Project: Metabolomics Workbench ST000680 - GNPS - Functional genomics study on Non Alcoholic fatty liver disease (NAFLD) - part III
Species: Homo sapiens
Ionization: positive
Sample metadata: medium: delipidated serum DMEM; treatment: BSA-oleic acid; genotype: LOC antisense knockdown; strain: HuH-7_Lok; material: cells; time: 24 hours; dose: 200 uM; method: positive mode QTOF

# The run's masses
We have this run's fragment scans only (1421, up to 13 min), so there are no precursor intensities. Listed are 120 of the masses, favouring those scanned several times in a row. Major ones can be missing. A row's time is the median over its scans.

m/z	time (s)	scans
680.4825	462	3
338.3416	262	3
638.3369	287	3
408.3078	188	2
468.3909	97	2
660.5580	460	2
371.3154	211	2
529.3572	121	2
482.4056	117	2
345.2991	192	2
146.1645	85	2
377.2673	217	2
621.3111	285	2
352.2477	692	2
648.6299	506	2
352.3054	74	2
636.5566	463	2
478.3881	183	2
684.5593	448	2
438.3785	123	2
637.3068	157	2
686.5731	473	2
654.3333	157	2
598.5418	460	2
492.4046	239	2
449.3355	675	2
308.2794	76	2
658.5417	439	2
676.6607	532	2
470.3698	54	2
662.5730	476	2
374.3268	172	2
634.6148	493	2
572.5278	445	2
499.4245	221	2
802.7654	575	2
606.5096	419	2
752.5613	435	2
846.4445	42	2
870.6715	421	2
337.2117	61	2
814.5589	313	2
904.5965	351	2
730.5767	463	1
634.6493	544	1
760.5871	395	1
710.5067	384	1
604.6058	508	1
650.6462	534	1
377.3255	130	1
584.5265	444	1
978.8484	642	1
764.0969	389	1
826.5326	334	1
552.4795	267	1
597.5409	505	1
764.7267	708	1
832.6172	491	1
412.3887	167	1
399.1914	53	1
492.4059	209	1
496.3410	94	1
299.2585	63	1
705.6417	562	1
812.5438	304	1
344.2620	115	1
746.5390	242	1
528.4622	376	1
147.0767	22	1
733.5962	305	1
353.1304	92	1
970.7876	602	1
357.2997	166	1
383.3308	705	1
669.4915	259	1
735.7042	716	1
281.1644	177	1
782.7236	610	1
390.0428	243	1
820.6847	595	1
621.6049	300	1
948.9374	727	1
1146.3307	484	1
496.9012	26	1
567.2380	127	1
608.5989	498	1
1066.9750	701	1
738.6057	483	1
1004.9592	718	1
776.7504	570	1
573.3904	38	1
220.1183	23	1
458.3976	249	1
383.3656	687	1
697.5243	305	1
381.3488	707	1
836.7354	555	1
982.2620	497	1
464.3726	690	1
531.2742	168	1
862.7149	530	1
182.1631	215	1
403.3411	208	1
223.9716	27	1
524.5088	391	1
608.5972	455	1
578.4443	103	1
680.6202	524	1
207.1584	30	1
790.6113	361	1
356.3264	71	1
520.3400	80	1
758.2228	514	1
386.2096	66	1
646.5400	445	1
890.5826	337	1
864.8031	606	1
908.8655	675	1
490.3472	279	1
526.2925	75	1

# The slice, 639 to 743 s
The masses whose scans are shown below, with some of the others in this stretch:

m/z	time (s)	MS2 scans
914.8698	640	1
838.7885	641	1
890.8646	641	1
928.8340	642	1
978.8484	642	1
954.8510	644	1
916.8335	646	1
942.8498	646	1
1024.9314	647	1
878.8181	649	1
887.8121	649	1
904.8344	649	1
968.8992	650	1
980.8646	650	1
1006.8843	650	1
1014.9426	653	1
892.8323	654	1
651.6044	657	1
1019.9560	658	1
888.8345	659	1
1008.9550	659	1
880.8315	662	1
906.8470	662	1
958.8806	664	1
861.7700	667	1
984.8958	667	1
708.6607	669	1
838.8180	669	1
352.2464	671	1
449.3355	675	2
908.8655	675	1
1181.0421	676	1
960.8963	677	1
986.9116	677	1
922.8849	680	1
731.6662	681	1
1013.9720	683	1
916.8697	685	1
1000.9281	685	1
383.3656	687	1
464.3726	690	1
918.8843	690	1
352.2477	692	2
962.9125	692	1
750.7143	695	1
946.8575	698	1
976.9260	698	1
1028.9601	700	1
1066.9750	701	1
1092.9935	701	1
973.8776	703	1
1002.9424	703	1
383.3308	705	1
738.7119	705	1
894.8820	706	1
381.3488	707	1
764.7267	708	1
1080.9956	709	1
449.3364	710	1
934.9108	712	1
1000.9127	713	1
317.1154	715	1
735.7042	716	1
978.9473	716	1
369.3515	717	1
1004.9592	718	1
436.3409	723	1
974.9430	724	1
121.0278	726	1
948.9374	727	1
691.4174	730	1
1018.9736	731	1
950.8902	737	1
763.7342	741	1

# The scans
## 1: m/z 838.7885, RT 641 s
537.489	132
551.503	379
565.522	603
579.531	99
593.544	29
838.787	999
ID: Lipid: TG 49:0 (C52H100O6, [M+NH4]+).
Peak formulas, by exact mass:
- 537.489 = C34H65O4+
- 551.503 = C35H67O4+
- 565.522 = C36H69O4+
- 579.531 = C37H71O4+
- 838.787 = precursor

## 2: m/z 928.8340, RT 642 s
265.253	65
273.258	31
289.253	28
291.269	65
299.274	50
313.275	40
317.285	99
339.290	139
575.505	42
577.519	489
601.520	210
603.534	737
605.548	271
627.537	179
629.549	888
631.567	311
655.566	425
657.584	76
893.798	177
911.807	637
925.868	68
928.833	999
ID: triacylglycerol; TG 56:4; C59H106O6; [M+NH4]+.
Peak formulas, by exact mass:
- 265.253 = C18H33O+
- 291.269 = C20H35O+
- 299.274 = C22H35+
- 313.275 = C19H37O3+
- 317.285 = C22H37O+
- 339.290 = C21H39O3+
- 575.505 = C37H67O4+
- 577.519 = C37H69O4+
- 601.520 = C39H69O4+
- 603.534 = C39H71O4+
- 605.548 = C39H73O4+
- 627.537 = C41H71O4+
- 629.549 = C41H73O4+
- 631.567 = C41H75O4+
- 655.566 = C43H75O4+
- 657.584 = C43H77O4+
- 893.798 = C59H105O5+
- 911.807 = C59H107O6+
- 928.833 = precursor

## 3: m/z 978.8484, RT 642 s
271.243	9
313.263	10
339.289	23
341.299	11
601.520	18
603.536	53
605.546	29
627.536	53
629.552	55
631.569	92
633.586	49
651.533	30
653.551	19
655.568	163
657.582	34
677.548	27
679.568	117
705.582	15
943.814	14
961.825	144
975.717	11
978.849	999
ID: Ion formula C63H112NO6+; adduct and structure open. Confidence 0.98. Class: Glycerolipids.
Peak formulas, by exact mass:
- 271.243 = C20H31+
- 339.289 = C21H39O3+
- 601.520 = C39H69O4+
- 603.536 = C39H71O4+
- 605.546 = C39H73O4+
- 627.536 = C41H71O4+
- 633.586 = C44H75NO+•
- 651.533 = C43H71O4+
- 653.551 = C43H73O4+
- 655.568 = C43H75O4+
- 657.582 = C43H77O4+
- 677.548 = C45H73O4+
- 679.568 = C45H75O4+
- 705.582 = C47H77O4+
- 943.814 = C63H107O5+
- 961.825 = C63H109O6+
- 978.849 = precursor

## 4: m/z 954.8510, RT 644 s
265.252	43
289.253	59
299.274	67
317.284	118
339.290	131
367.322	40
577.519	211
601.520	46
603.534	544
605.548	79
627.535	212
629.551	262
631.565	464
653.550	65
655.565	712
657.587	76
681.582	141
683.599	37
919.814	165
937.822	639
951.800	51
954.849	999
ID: Lipid: TG 58:5 (C61H108O6, [M+NH4]+).
Peak formulas, by exact mass:
- 265.252 = C18H33O+
- 289.253 = C20H33O+
- 299.274 = C22H35+
- 317.284 = C22H37O+
- 339.290 = C21H39O3+
- 367.322 = C23H43O3+
- 577.519 = C37H69O4+
- 601.520 = C39H69O4+
- 603.534 = C39H71O4+
- 605.548 = C39H73O4+
- 627.535 = C41H71O4+
- 629.551 = C41H73O4+
- 631.565 = C41H75O4+
- 653.550 = C43H73O4+
- 655.565 = C43H75O4+
- 681.582 = C45H77O4+
- 683.599 = C45H79O4+
- 919.814 = C61H107O5+
- 937.822 = C61H109O6+
- 954.849 = precursor

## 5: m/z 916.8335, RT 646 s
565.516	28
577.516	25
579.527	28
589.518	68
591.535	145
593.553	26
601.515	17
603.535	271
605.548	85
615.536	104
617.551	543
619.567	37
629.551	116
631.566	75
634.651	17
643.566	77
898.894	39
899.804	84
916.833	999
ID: Lipid: TG 55:3 (C58H106O6, [M+NH4]+).
Peak formulas, by exact mass:
- 565.516 = C36H69O4+
- 577.516 = C37H69O4+
- 589.518 = C38H69O4+
- 591.535 = C38H71O4+
- 593.553 = C38H73O4+
- 603.535 = C39H71O4+
- 605.548 = C39H73O4+
- 615.536 = C40H71O4+
- 617.551 = C40H73O4+
- 619.567 = C40H75O4+
- 629.551 = C41H73O4+
- 631.566 = C41H75O4+
- 643.566 = C42H75O4+
- 899.804 = C58H107O6+
- 916.833 = precursor

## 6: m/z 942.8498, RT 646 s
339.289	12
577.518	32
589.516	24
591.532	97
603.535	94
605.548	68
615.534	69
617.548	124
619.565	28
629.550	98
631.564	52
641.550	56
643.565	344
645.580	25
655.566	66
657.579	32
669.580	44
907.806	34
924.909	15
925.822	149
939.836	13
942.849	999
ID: [M+NH4]+ of TG 57:4, C60H108O6 (rule-based lipid annotation).
Peak formulas, by exact mass:
- 577.518 = C37H69O4+
- 589.516 = C38H69O4+
- 591.532 = C38H71O4+
- 603.535 = C39H71O4+
- 605.548 = C39H73O4+
- 615.534 = C40H71O4+
- 617.548 = C40H73O4+
- 619.565 = C40H75O4+
- 629.550 = C41H73O4+
- 631.564 = C41H75O4+
- 641.550 = C42H73O4+
- 643.565 = C42H75O4+
- 645.580 = C42H77O4+
- 655.566 = C43H75O4+
- 657.579 = C43H77O4+
- 669.580 = C44H77O4+
- 907.806 = C60H107O5+
- 925.822 = C60H109O6+
- 942.849 = precursor

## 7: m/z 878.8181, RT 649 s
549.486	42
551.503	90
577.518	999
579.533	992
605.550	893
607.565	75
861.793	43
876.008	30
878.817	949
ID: triacylglycerol; TG 52:1; C55H104O6; [M+NH4]+.
Peak formulas, by exact mass:
- 549.486 = C35H65O4+
- 551.503 = C35H67O4+
- 577.518 = C37H69O4+
- 579.533 = C37H71O4+
- 605.550 = C39H73O4+
- 607.565 = C39H75O4+
- 861.793 = C55H105O6+
- 878.817 = precursor

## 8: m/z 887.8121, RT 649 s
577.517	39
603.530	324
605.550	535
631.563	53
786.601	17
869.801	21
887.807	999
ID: Likely formula C57H106O6 ([M+H]+, ion C57H107O6+). Confidence 0.97. Class: Glycerolipids.
Peak formulas, by exact mass:
- 577.517 = C37H69O4+
- 603.530 = C39H71O4+
- 605.550 = C39H73O4+
- 631.563 = C41H75O4+
- 869.801 = C57H105O5+
- 887.807 = precursor

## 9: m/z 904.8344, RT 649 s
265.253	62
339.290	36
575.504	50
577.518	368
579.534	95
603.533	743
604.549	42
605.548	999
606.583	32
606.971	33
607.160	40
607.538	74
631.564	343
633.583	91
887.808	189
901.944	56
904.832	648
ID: Appears at about the same time as scan 8, and together they fit one molecule, C57H106O6, as [M+H]+ there and [M+NH4]+ here. triacylglycerol; TG 54:2; C57H106O6; [M+NH4]+.
Peak formulas, by exact mass:
- 265.253 = C18H33O+
- 575.504 = C37H67O4+
- 577.518 = C37H69O4+
- 579.534 = C37H71O4+
- 603.533 = C39H71O4+
- 604.549 = C35H74NO6+
- 605.548 = C39H73O4+
- 631.564 = C41H75O4+
- 633.583 = C41H77O4+
- 887.808 = C57H107O6+
- 904.832 = precursor

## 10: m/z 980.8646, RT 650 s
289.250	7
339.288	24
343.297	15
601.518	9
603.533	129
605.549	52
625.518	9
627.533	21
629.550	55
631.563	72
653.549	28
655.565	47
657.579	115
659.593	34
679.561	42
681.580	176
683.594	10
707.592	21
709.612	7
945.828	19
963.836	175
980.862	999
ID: Lipid: TG 60:6 (C63H110O6, [M+NH4]+).
Peak formulas, by exact mass:
- 289.250 = C20H33O+
- 339.288 = C21H39O3+
- 343.297 = C24H39O+
- 601.518 = C39H69O4+
- 603.533 = C39H71O4+
- 605.549 = C39H73O4+
- 625.518 = C41H69O4+
- 627.533 = C41H71O4+
- 629.550 = C41H73O4+
- 631.563 = C41H75O4+
- 653.549 = C43H73O4+
- 655.565 = C43H75O4+
- 657.579 = C43H77O4+
- 659.593 = C43H79O4+
- 679.561 = C45H75O4+
- 681.580 = C45H77O4+
- 683.594 = C45H79O4+
- 707.592 = C47H79O4+
- 709.612 = C47H81O4+
- 945.828 = C63H109O5+
- 963.836 = C63H111O6+
- 980.862 = precursor

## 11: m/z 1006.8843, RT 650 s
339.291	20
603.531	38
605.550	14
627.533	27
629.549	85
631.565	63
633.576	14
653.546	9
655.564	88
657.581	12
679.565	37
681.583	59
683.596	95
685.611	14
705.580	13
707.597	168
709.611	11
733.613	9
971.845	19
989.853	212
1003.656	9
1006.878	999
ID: triacylglycerol; TG 62:7; C65H112O6; [M+NH4]+.
Peak formulas, by exact mass:
- 339.291 = C21H39O3+
- 603.531 = C39H71O4+
- 605.550 = C39H73O4+
- 627.533 = C41H71O4+
- 629.549 = C41H73O4+
- 631.565 = C41H75O4+
- 653.546 = C43H73O4+
- 655.564 = C43H75O4+
- 657.581 = C43H77O4+
- 679.565 = C45H75O4+
- 681.583 = C45H77O4+
- 683.596 = C45H79O4+
- 685.611 = C45H81O4+
- 705.580 = C47H77O4+
- 707.597 = C47H79O4+
- 709.611 = C47H81O4+
- 733.613 = C49H81O4+
- 971.845 = C65H111O5+
- 989.853 = C65H113O6+
- 1006.878 = precursor

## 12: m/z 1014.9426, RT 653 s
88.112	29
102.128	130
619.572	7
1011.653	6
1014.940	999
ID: Ion formula probably C65H124NO6+. Confidence 0.53.

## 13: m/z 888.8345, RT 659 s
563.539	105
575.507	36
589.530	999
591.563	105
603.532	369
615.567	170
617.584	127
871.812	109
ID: Ion formula probably C57H110NO5+. A better scan would help confirm this.

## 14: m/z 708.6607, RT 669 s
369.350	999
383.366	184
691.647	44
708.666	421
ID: Likely SE 28:1/20:2, CCCCCC=CCC=CCCCCCCCCCC(=O)OC1CCC2(C)C(=CCC3C2CCC2(C)C(C(C)CCC(C)C(C)C)CCC32)C1 or a close isomer (C48H82O2, [M+NH4]+). Confidence 0.74.
Peak formulas, by exact mass:
- 369.350 = C27H45+
- 383.366 = C28H47+
- 708.666 = precursor

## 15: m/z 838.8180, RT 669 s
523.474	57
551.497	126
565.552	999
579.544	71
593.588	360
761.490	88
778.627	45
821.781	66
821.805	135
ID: No formula scored well. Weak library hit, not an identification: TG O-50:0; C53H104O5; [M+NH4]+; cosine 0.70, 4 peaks.

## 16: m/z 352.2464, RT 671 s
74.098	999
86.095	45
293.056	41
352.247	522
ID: Ion formula probably C20H34NO4+. A better scan would help confirm this.

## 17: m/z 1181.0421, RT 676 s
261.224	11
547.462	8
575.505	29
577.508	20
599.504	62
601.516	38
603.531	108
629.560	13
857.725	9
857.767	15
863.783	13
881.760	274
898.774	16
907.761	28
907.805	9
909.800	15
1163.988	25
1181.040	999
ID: Ion formula probably C75H138NO8+. Confidence 0.65. Class: Glycerolipids.
Peak formulas, by exact mass:
- 863.783 = C58H103O4+
- 881.760 = C57H101O6+
- 907.761 = C58H101NO6+•
- 1181.040 = precursor

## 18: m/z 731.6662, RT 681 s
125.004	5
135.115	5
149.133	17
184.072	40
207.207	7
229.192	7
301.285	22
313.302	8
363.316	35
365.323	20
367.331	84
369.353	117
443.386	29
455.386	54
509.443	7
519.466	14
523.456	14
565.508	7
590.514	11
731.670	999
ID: Small ions: 149.133 C11H17+. Ranked ion formulas (unconfirmed): C46H87N2O4+, score 0.17. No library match.

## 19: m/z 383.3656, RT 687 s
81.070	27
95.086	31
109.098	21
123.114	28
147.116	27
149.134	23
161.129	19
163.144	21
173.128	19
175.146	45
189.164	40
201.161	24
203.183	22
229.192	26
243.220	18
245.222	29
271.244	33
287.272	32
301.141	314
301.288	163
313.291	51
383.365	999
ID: Small ions: 147.116 C11H15+, 95.086 C7H11+, 81.070 C6H9+. No formula scored well. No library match.

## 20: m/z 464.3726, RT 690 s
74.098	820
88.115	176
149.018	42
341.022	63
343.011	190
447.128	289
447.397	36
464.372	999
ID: Ion formula probably C28H50NO4+. A better scan would help confirm this.

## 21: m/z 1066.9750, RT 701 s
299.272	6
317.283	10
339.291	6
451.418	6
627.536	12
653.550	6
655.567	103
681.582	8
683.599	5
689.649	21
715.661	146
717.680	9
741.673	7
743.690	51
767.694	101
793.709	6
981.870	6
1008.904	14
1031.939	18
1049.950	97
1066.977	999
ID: Likely formula C69H124O6 ([M+NH4]+, ion C69H128NO6+). Confidence 0.74.
Peak formulas, by exact mass:
- 317.283 = C22H37O+
- 627.536 = C41H71O4+
- 653.550 = C43H73O4+
- 655.567 = C43H75O4+
- 681.582 = C45H77O4+
- 689.649 = C48H83NO+•
- 715.661 = C47H87O4+
- 741.673 = C49H89O4+
- 743.690 = C49H91O4+
- 767.694 = C51H91O4+
- 793.709 = C53H93O4+
- 1031.939 = C69H123O5+
- 1049.950 = C69H125O6+
- 1066.977 = precursor

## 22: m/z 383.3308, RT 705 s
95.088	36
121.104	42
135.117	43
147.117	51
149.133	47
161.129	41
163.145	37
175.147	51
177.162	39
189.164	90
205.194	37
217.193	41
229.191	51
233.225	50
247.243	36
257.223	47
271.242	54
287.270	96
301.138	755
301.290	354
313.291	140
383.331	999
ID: Ion formula probably C27H43O+. This spectrum alone may not be enough to confirm it.

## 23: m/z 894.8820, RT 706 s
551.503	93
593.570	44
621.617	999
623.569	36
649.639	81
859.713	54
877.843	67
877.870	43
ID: Ion formula probably C57H116NO5+.
Peak formulas, by exact mass:
- 621.617 = C41H81O3+

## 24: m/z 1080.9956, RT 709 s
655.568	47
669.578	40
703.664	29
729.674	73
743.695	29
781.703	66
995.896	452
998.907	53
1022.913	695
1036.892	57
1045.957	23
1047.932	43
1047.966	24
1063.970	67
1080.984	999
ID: Ion formula probably C70H130NO6+. Confidence 0.77.
Peak formulas, by exact mass:
- 655.568 = C43H75O4+
- 669.578 = C44H77O4+
- 729.674 = C48H89O4+
- 743.695 = C49H91O4+
- 781.703 = C52H93O4+
- 995.896 = C65H119O6+
- 998.907 = C64H120NO6+
- 1022.913 = C66H120NO6+
- 1080.984 = precursor

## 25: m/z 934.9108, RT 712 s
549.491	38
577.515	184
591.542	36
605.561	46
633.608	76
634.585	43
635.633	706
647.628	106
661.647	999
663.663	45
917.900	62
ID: Likely formula C60H116O5 ([M+NH4]+, ion C60H120NO5+). Confidence 0.79.
Peak formulas, by exact mass:
- 635.633 = C42H83O3+
- 661.647 = C44H85O3+
- 663.663 = C44H87O3+

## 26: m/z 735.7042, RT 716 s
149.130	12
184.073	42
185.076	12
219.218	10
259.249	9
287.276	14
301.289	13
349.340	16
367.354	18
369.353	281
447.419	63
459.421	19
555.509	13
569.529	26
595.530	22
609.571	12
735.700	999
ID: Probably CE 24:1, C51H90O2, as [M+H]+. Confidence 0.71.
Peak formulas, by exact mass:
- 301.289 = C22H37+
- 367.354 = C24H47O2+
- 369.353 = C27H45+
- 447.419 = C30H55O2+
- 459.421 = C31H55O2+
- 555.509 = C38H67O2+
- 569.529 = C39H69O2+
- 735.700 = precursor

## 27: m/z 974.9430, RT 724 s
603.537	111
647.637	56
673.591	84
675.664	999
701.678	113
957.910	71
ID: Ion formula probably C63H124NO5+.
Peak formulas, by exact mass:
- 647.637 = C43H83O3+
- 675.664 = C45H87O3+
- 701.678 = C47H89O3+

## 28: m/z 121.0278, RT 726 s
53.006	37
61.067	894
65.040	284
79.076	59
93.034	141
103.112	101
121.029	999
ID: Ion formula C7H5O2+; adduct and structure open.

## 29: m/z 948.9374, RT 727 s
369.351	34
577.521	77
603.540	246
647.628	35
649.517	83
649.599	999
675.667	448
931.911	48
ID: Ion formula probably C61H122NO5+. Confidence 0.86. Class: Glycerolipids. A better scan would help confirm this.
Peak formulas, by exact mass:
- 675.667 = C45H87O3+

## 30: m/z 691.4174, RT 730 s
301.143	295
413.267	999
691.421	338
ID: Ion formula probably C40H60NaO8+. A better scan would help confirm this. Confidence 0.86.
Peak formulas, by exact mass:
- 301.143 = C18H21O4+
- 691.421 = precursor

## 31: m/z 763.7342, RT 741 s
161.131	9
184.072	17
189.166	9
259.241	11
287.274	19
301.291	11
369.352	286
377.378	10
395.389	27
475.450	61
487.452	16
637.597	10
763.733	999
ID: Probably CE 26:1, C53H94O2, as [M+H]+. Confidence 0.82.
Peak formulas, by exact mass:
- 287.274 = C21H35+
- 369.352 = C27H45+
- 395.389 = C26H51O2+
- 475.450 = C32H59O2+
- 487.452 = C33H59O2+
- 763.733 = precursor

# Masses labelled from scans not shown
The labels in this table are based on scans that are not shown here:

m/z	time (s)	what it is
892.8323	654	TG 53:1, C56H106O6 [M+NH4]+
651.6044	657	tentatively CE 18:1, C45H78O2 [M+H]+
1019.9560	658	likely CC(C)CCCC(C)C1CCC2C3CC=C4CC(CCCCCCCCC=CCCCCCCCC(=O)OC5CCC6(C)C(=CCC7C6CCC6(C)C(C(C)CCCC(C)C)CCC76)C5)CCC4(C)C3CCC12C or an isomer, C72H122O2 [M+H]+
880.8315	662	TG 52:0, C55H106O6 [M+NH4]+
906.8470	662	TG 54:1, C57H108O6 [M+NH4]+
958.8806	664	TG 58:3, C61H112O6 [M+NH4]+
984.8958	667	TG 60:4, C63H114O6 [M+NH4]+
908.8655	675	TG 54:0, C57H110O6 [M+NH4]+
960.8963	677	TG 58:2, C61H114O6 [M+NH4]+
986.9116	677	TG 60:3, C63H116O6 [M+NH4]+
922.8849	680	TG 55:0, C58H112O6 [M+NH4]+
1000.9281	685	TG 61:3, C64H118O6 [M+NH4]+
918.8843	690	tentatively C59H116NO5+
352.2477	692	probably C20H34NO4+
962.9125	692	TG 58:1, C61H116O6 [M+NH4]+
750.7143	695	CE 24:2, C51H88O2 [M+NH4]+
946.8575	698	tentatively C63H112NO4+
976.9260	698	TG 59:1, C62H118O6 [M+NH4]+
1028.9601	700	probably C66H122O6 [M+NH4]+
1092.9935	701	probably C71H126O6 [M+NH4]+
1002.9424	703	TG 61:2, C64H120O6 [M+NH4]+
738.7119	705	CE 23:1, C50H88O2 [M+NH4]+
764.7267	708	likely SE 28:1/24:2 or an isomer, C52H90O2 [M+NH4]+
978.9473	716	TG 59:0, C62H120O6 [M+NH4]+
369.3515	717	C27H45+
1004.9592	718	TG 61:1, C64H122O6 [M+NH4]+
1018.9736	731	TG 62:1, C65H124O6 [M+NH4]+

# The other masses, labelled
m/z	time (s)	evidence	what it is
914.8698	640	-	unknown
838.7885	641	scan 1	TG 49:0, C52H100O6 [M+NH4]+
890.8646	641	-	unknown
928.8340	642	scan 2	TG 56:4, C59H106O6 [M+NH4]+
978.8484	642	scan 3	C63H112NO6+
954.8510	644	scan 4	TG 58:5, C61H108O6 [M+NH4]+
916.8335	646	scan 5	TG 55:3, C58H106O6 [M+NH4]+
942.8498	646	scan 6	TG 57:4, C60H108O6 [M+NH4]+
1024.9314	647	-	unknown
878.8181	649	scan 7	TG 52:1, C55H104O6 [M+NH4]+
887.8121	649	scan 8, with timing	probably [M+H]+ of the molecule that gives 904.8344 (TG 54:2)
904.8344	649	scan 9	TG 54:2, C57H106O6 [M+NH4]+
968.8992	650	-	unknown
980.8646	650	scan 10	TG 60:6, C63H110O6 [M+NH4]+
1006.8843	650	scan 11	TG 62:7, C65H112O6 [M+NH4]+
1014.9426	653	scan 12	tentatively C65H124NO6+
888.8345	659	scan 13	tentatively C57H110NO5+
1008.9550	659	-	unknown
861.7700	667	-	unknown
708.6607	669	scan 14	likely SE 28:1/20:2 or an isomer, C48H82O2 [M+NH4]+
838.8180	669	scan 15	unknown
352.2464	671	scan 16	tentatively C20H34NO4+
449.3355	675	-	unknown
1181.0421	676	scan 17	tentatively C75H138NO8+
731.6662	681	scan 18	unknown
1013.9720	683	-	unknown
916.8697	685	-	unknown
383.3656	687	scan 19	unknown
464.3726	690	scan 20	tentatively C28H50NO4+
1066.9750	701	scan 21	probably C69H124O6 [M+NH4]+
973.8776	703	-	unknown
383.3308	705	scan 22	tentatively C27H43O+
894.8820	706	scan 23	tentatively C57H116NO5+
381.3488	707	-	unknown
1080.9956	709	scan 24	tentatively C70H130NO6+
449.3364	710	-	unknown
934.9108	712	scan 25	probably C60H116O5 [M+NH4]+
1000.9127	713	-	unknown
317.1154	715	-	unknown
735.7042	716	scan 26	likely CE 24:1, C51H90O2 [M+H]+
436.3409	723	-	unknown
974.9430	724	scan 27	tentatively C63H124NO5+
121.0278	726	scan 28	probably C7H5O2+
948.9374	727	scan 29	tentatively C61H122NO5+
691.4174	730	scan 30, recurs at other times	tentatively C40H60NaO8+ (perhaps background, or a peak's tail)
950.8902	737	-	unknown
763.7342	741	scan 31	likely CE 26:1, C53H94O2 [M+H]+

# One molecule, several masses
- At 649 s, 2 masses probably come from one molecule, TG 54:2 (C57H106O6): 904.8344 [M+NH4]+ and 887.8121 [M+H]+.